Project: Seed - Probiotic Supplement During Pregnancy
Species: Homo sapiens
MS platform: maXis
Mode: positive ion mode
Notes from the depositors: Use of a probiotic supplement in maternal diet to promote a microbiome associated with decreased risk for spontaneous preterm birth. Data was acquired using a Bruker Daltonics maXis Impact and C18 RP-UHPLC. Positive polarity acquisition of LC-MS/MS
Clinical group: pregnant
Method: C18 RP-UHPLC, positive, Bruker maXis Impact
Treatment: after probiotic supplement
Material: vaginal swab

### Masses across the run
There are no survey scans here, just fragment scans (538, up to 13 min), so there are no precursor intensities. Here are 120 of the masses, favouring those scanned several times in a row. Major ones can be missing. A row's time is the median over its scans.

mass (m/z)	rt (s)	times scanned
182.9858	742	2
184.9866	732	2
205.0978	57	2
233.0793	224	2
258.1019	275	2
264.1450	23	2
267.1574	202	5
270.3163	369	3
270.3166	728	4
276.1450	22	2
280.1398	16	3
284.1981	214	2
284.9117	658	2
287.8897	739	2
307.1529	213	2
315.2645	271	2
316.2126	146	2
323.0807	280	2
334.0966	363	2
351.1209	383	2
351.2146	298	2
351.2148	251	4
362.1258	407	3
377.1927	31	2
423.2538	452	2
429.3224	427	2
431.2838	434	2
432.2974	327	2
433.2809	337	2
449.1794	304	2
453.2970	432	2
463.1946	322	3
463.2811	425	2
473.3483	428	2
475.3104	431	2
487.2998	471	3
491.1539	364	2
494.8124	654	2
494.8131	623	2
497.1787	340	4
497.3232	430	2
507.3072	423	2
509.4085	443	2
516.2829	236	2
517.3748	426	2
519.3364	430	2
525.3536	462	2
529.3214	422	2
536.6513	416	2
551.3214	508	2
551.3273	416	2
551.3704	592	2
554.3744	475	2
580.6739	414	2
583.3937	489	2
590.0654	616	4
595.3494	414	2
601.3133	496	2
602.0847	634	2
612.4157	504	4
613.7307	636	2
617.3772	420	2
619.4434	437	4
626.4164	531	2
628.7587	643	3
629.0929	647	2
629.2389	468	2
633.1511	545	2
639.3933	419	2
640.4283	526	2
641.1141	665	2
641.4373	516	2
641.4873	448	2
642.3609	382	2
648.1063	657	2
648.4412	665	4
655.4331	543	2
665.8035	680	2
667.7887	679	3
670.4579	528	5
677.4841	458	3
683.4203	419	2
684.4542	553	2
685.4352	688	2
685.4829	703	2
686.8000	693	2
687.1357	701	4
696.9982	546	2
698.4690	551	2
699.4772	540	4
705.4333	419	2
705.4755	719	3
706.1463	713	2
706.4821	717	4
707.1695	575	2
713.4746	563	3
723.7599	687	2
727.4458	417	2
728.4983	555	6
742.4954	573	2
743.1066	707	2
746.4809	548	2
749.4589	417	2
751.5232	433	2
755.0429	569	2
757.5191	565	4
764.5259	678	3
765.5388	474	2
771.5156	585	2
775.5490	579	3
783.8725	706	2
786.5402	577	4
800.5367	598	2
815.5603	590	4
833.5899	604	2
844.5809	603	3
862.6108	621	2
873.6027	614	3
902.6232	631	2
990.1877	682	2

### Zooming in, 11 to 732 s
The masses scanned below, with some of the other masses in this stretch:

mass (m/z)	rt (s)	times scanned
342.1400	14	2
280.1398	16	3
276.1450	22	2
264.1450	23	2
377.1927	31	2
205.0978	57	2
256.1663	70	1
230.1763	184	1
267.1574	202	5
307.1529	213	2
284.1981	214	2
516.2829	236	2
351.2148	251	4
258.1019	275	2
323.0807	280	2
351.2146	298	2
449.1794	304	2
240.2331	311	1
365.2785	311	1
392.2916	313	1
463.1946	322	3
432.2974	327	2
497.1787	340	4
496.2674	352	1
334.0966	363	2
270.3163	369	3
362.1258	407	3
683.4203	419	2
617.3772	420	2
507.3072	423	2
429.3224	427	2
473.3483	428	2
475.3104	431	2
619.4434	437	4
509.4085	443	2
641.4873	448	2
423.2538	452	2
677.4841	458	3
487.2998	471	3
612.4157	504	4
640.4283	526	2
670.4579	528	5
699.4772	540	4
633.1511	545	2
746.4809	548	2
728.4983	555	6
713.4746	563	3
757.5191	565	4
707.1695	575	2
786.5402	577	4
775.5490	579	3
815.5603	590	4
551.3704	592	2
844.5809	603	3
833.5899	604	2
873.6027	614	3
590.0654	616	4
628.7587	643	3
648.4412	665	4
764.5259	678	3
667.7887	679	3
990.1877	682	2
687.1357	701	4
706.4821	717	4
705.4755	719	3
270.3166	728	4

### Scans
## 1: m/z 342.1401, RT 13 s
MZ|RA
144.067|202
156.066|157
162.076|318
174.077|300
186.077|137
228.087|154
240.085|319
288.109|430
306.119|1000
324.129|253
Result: Likely formula C12H23NO10 ([M+H]+, ion C12H24NO10+). Confidence 0.95.
Peak assignments:
  m/z 324.129 C12H22NO9+ (loss of H2O)
  m/z 306.119 C12H20NO8+ (loss of 2 H2O)
  m/z 288.109 C12H18NO7+ (loss of 3 H2O)
  m/z 240.085 C11H14NO5+
  m/z 228.087 C10H14NO5+
  m/z 186.077 C8H12NO4+
  m/z 174.077 C7H12NO4+ (loss of C5H12O6)
  m/z 162.076 C6H12NO4+ (loss of C6H12O6)
  m/z 156.066 C7H10NO3+
  m/z 144.067 C6H10NO3+ (loss of C6H14O7)

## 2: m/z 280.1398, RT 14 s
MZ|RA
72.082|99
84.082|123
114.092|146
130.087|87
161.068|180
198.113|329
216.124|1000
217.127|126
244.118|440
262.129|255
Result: Level 3: related to the [M+H]+ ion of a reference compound, CC(C)(C)C(N)C(=O)OCC(=O)C(O)C(O)C(O)CO, with -CH2 (-14.0157 Da). Ion C11H22NO7+, neutral C11H21NO7. The formula is firmer than the structure.
Peak assignments:
  m/z 262.129 C11H20NO6+ (loss of H2O)
  m/z 244.118 C11H18NO5+ (loss of 2 H2O)
  m/z 216.124 C10H18NO4+ (loss of CH2O2 + H2O)
  m/z 198.113 C10H16NO3+
  m/z 130.087 C6H12NO2+ (loss of C5H10O5)
  m/z 114.092 C6H12NO+ (loss of C5H10O6)
  m/z 84.082 C5H10N+ (loss of C6H12O7)
  m/z 72.082 C4H10N+

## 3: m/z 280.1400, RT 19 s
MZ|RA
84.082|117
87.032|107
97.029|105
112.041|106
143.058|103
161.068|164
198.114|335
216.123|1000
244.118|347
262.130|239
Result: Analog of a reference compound (CC(C)(C)C(N)C(=O)OCC(=O)C(O)C(O)C(O)CO); mass difference -14.0157, -CH2. That gives C11H21NO7 ([M+H]+). Treat the relationship as a lead only.
Peak assignments:
  m/z 262.130 C11H20NO6+ (loss of H2O)
  m/z 244.118 C11H18NO5+ (loss of 2 H2O)
  m/z 216.123 C10H18NO4+ (loss of CH2O2 + H2O)
  m/z 198.114 C10H16NO3+
  m/z 97.029 C5H5O2+
  m/z 84.082 C5H10N+ (loss of C6H12O7)

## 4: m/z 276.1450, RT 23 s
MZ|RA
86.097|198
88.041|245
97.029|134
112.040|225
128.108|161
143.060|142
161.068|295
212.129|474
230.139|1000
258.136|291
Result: The ion is C12H22NO6+. Confidence 1.00.
Structure candidates for C12H23NO7 [M+H-H2O]+, most likely first:
  CC(C)CC(NCC(=O)C(O)C(O)C(O)CO)C(=O)O 0.18
  CC(C)CC(NC(C=O)C(O)C(O)C(O)CO)C(=O)O 0.16
  other 0.66
Peak assignments:
  m/z 258.136 C12H20NO5+ (loss of H2O)
  m/z 230.139 C11H20NO4+ (loss of CH2O2)
  m/z 212.129 C11H18NO3+ (loss of CH2O2 + H2O)
  m/z 128.108 C7H14NO+ (loss of C5H8O5)
  m/z 112.040 C5H6NO2+ (loss of C7H16O4)
  m/z 97.029 C5H5O2+ (loss of C7H17NO4)
  m/z 86.097 C5H12N+ (loss of C7H10O6)

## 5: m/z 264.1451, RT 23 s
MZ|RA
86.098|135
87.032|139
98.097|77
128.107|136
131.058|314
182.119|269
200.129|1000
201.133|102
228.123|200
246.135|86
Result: Likely formula C11H21NO6 ([M+H]+, ion C11H22NO6+). Confidence 0.99.
Structure candidates for C11H21NO6 [M+H]+, most likely first:
  CC(C)CC(NCC(=O)C(O)C(O)CO)C(=O)O 0.19
  CC(C)CC(NCC1(O)OCC(O)C1O)C(=O)O (in silico) 0.16
  other 0.65
Peak assignments:
  m/z 246.135 C11H20NO5+ (loss of H2O)
  m/z 228.123 C11H18NO4+ (loss of 2 H2O)
  m/z 200.129 C10H18NO3+ (loss of CH2O2 + H2O)
  m/z 182.119 C10H16NO2+
  m/z 128.107 C7H14NO+ (loss of C4H8O5)
  m/z 98.097 C6H12N+ (loss of C5H10O6)
  m/z 86.098 C5H12N+ (loss of C6H10O6)

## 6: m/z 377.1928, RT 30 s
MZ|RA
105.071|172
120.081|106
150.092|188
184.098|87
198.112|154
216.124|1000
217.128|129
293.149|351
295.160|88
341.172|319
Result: Likely formula C16H28N2O8 ([M+H]+, ion C16H29N2O8+). Confidence 0.95.
Structure candidates for C16H28N2O8 [M+H]+, most likely first:
  CC(C)C(NCC(=O)C(O)C(O)C(O)CO)C(=O)N1CCCC1C(=O)O (in silico) 0.14
  other 0.86
Peak assignments:
  m/z 341.172 C16H25N2O6+ (loss of 2 H2O)
  m/z 293.149 C15H21N2O4+
  m/z 216.124 C10H18NO4+ (loss of C6H11NO4)
  m/z 198.112 C10H16NO3+ (loss of C6H13NO5)
  m/z 184.098 C9H14NO3+ (loss of C7H15NO5)
  m/z 150.092 C9H12NO+
  m/z 120.081 C8H10N+
  m/z 105.071 C8H9+

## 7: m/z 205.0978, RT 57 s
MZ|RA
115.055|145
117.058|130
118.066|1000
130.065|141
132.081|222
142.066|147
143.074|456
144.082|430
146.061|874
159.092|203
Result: C11H12N2O2, seen as [M+H]+. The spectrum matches Tryptophan, NC(Cc1c[nH]c2ccccc12)C(=O)O (MSI level 2).
Peak assignments:
  m/z 159.092 C10H11N2+ tryptophan immonium
  m/z 146.061 C9H8NO+ (loss of C2H5NO)
  m/z 144.082 C10H10N+ (loss of CH3NO2)
  m/z 142.066 C10H8N+ (loss of CH5NO2)
  m/z 132.081 C9H10N+ (loss of C2H3NO2)
  m/z 130.065 C9H8N+ indolylmethyl (quinolinium)
  m/z 118.066 C8H8N+ (loss of C3H5NO2)
  m/z 115.055 C9H7+ (loss of C2H6N2O2)

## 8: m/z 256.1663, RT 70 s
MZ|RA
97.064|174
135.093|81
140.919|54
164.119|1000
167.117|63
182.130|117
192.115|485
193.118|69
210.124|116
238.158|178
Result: Formula only (level 4): C12H21N3O3, [M+H]+.
Peak assignments:
  m/z 238.158 C12H20N3O2+ (loss of H2O)
  m/z 210.124 C10H16N3O2+ (loss of C2H6O)
  m/z 192.115 C10H14N3O+
  m/z 167.117 C9H15N2O+ (loss of C3H7NO2)
  m/z 164.119 C9H14N3+ (loss of C3H8O3)
  m/z 135.093 C8H11N2+ (loss of C4H11NO3)
  m/z 97.064 C6H9O+ (loss of C6H13N3O2)

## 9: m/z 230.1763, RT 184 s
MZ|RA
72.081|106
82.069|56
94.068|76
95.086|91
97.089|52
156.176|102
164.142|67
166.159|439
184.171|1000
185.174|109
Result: Likely formula C12H23NO3 ([M+H]+, ion C12H24NO3+). Confidence 0.78.
Peak assignments:
  m/z 184.171 C11H22NO+ (loss of CH2O2)
  m/z 166.159 C11H20N+ (loss of CH2O2 + H2O)
  m/z 164.142 C11H18N+
  m/z 156.176 C10H22N+ (loss of C2H2O3)
  m/z 95.086 C7H11+ (loss of C5H13NO3)
  m/z 72.081 C4H10N+ (loss of C8H14O3)

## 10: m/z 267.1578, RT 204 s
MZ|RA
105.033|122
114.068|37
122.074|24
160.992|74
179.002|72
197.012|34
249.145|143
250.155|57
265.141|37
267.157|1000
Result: Likely formula C13H24O4 ([M+Na]+, ion C13H24NaO4+). Confidence 0.95.
Structure candidates for C13H24O4 [M+Na]+, most likely first:
  Brassylic acid, O=C(O)CCCCCCCCCCCC(=O)O 0.37
  other 0.63
Peak assignments:
  m/z 267.157 C13H24NaO4+ (precursor)
  m/z 249.145 C13H22NaO3+ (loss of H2O)
  m/z 105.033 C7H5O+

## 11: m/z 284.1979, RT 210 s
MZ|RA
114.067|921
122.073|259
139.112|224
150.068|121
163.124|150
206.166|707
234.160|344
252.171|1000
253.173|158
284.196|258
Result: Likely formula C14H25N3O3 ([M+H]+, ion C14H26N3O3+). Confidence 0.95.
Peak assignments:
  m/z 284.196 C14H26N3O3+ (precursor)
  m/z 252.171 C13H22N3O2+ (loss of CH4O)
  m/z 234.160 C13H20N3O+
  m/z 206.166 C12H20N3+ (loss of C2H6O3)
  m/z 163.124 C10H15N2+ (loss of C4H11NO3)
  m/z 139.112 C9H15O+ (loss of C5H11N3O2)
  m/z 114.067 C4H8N3O+ (loss of C10H18O2)

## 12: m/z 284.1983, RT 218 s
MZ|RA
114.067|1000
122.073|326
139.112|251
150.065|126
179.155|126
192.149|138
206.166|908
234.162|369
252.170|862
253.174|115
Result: Likely formula C14H25N3O3 ([M+H]+, ion C14H26N3O3+). Confidence 0.93.
Peak assignments:
  m/z 252.170 C13H22N3O2+ (loss of CH4O)
  m/z 234.162 C13H20N3O+
  m/z 206.166 C12H20N3+ (loss of C2H6O3)
  m/z 192.149 C11H18N3+ (loss of C3H8O3)
  m/z 179.155 C11H19N2+ (loss of C3H7NO3)
  m/z 150.065 C7H8N3O+
  m/z 139.112 C9H15O+ (loss of C5H11N3O2)
  m/z 114.067 C4H8N3O+ (loss of C10H18O2)

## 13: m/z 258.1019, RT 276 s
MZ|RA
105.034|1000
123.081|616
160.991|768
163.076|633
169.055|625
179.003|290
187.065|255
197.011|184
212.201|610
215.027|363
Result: No formula scored well. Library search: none.

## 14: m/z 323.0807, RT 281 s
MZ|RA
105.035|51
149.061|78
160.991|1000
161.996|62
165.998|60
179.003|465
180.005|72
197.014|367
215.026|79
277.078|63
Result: Likely metal adduct ion. Confidence 0.71.

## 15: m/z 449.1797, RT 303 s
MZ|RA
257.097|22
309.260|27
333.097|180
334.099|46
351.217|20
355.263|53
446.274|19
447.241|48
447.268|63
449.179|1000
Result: Best ion formula, uncertain: C21H30NaO9+. A better scan would help confirm this.

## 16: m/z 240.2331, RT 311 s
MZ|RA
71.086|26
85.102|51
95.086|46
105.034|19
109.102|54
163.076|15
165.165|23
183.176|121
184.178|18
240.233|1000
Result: The ion is C15H30NO+. Confidence 1.00.
Peak assignments:
  m/z 240.233 C15H30NO+ (precursor)
  m/z 183.176 C12H23O+ (loss of C3H7N)
  m/z 165.165 C12H21+ (loss of C3H9NO)
  m/z 109.102 C8H13+ (loss of C7H17NO)
  m/z 95.086 C7H11+ (loss of C8H19NO)
  m/z 85.102 C6H13+ (loss of C9H17NO)
  m/z 71.086 C5H11+ (loss of C10H19NO)

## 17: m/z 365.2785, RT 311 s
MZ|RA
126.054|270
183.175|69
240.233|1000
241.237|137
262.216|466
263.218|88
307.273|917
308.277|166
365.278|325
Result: [M+Na]+ of C19H38N2O3: Lauramidopropyl betaine, CCCCCCCCCCCC(=O)NCCC[N+](C)(C)CC(=O)[O-], or an isomer much like it. Confidence 0.97. Class: Carboxylic acids and derivatives.
Peak assignments:
  m/z 365.278 C19H38N2NaO3+ (precursor)
  m/z 240.233 C15H30NO+ (loss of C4H8NNaO2)
  m/z 183.175 C12H23O+ (loss of C7H15N2NaO2)

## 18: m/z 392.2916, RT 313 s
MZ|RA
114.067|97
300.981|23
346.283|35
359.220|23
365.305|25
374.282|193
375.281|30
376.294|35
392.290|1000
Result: Best ion formula, uncertain: C22H38N3O3+. Confidence 0.73.
Peak assignments:
  m/z 392.290 C22H38N3O3+ (precursor)
  m/z 374.282 C22H36N3O2+ (loss of H2O)
  m/z 346.283 C21H36N3O+ (loss of CH2O2)
  m/z 114.067 C4H8N3O+

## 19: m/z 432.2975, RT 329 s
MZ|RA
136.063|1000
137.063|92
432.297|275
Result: Likely formula C23H37N5O3 ([M+H]+, ion C23H38N5O3+). Confidence 0.91.
Structure candidates for C23H37N5O3 [M+H]+, most likely first:
  O=C(O)CCCCCCCCCCCCCCCCC(=O)Nc1ncnc2nc[nH]c12 (in silico) 0.15
  other 0.85
Peak assignments:
  m/z 432.297 C23H38N5O3+ (precursor)
  m/z 136.063 C5H6N5+

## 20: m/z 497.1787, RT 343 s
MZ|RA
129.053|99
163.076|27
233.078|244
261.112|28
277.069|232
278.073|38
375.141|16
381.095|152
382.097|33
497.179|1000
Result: Likely formula C25H30O9 ([M+Na]+, ion C25H30NaO9+). Confidence 0.90.
Peak assignments:
  m/z 497.179 C25H30NaO9+ (precursor)
  m/z 381.095 C19H18NaO7+ (loss of C6H12O2)
  m/z 233.078 C11H14NaO4+
  m/z 163.076 C10H11O2+
  m/z 129.053 C4H10NaO3+

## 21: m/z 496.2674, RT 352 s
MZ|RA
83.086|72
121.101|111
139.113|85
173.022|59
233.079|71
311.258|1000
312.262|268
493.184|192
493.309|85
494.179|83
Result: The ion is C22H43NO9P+. Confidence 0.96.
Peak assignments:
  m/z 311.258 C19H35O3+ (loss of C3H8NO6P)
  m/z 139.113 C9H15O+
  m/z 121.101 C9H13+
  m/z 83.086 C6H11+

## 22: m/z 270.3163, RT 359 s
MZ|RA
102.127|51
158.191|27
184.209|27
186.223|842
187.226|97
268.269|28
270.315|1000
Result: The ion is C18H40N+. Confidence 1.00. Class: Organonitrogen compounds.
Peak assignments:
  m/z 270.315 C18H40N+ (precursor)
  m/z 186.223 C12H28N+ (loss of C6H12)
  m/z 102.127 C6H16N+ (loss of C12H24)

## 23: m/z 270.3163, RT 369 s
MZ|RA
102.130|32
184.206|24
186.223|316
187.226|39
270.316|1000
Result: The ion is C18H40N+. Confidence 1.00.
Peak assignments:
  m/z 270.316 C18H40N+ (precursor)
  m/z 186.223 C12H28N+ (loss of C6H12)
  m/z 184.206 C12H26N+ (loss of C6H14)
  m/z 102.130 C6H16N+ (loss of C12H24)

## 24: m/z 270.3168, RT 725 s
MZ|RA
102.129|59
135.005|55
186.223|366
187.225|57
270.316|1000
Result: The ion is C18H40N+. Confidence 0.96.
Peak assignments:
  m/z 270.316 C18H40N+ (precursor)
  m/z 186.223 C12H28N+ (loss of C6H12)
  m/z 102.129 C6H16N+ (loss of C12H24)

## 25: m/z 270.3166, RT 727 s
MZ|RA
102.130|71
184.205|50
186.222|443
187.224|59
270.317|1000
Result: The ion is C18H40N+. Confidence 1.00.
Peak assignments:
  m/z 270.317 C18H40N+ (precursor)
  m/z 186.222 C12H28N+ (loss of C6H12)
  m/z 184.205 C12H26N+ (loss of C6H14)
  m/z 102.130 C6H16N+ (loss of C12H24)

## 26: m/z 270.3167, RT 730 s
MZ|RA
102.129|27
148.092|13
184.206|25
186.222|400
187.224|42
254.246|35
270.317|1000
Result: The ion is C18H40N+. Confidence 1.00.
Peak assignments:
  m/z 270.317 C18H40N+ (precursor)
  m/z 186.222 C12H28N+ (loss of C6H12)
  m/z 184.206 C12H26N+ (loss of C6H14)
  m/z 102.129 C6H16N+ (loss of C12H24)

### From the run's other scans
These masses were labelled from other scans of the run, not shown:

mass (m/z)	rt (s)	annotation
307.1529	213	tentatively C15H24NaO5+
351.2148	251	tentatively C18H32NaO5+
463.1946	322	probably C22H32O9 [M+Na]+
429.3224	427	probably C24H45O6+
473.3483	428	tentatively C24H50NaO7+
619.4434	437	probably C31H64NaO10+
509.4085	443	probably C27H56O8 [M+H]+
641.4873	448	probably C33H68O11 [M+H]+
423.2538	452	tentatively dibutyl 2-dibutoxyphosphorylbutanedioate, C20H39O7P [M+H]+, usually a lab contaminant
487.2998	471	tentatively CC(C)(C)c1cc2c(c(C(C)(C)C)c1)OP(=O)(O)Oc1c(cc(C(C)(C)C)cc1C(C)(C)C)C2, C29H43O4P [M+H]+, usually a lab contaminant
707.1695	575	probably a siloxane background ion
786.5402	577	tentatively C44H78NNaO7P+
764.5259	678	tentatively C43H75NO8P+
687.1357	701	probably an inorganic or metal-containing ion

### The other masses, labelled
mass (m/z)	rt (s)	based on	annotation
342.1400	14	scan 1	probably C12H23NO10 [M+H]+
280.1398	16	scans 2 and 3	probably C11H21NO7 [M+H]+
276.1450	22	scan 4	C12H22NO6+
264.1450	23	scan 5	probably C11H21NO6 [M+H]+
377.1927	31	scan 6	probably C16H28N2O8 [M+H]+
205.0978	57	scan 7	putatively Tryptophan, C11H12N2O2 [M+H]+
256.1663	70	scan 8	probably C12H21N3O3 [M+H]+
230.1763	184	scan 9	probably C12H23NO3 [M+H]+
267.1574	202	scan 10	probably C13H24O4 [M+Na]+
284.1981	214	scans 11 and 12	probably C14H25N3O3 [M+H]+
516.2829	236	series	probably an ethoxylated polymer, in a series 44.026 Da apart in neutral mass
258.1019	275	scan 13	not assigned
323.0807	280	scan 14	probably a metal adduct ion
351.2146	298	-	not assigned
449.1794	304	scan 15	tentatively C21H30NaO9+
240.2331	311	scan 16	C15H30NO+
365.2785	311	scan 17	Lauramidopropyl betaine or an isomer, C19H38N2O3 [M+Na]+, usually a lab contaminant
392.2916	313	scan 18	tentatively C22H38N3O3+
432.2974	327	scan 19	probably C23H37N5O3 [M+H]+
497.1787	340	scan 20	probably C25H30O9 [M+Na]+
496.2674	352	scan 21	C22H43NO9P+
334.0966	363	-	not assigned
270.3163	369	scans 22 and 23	C18H40N+
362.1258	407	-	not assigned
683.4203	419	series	probably an ethoxylated polymer, in a series 44.026 Da apart in neutral mass
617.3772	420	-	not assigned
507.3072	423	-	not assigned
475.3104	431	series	probably an ethoxylated polymer, in a series 44.026 Da apart in neutral mass
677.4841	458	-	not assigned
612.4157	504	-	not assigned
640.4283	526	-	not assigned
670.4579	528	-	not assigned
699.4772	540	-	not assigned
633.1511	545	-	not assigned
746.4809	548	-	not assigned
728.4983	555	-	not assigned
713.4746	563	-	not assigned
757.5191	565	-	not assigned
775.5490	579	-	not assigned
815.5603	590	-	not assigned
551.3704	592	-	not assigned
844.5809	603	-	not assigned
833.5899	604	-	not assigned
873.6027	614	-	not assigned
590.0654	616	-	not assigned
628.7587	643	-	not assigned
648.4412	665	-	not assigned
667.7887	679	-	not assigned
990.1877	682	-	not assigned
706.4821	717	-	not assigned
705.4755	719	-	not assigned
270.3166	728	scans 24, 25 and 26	C18H40N+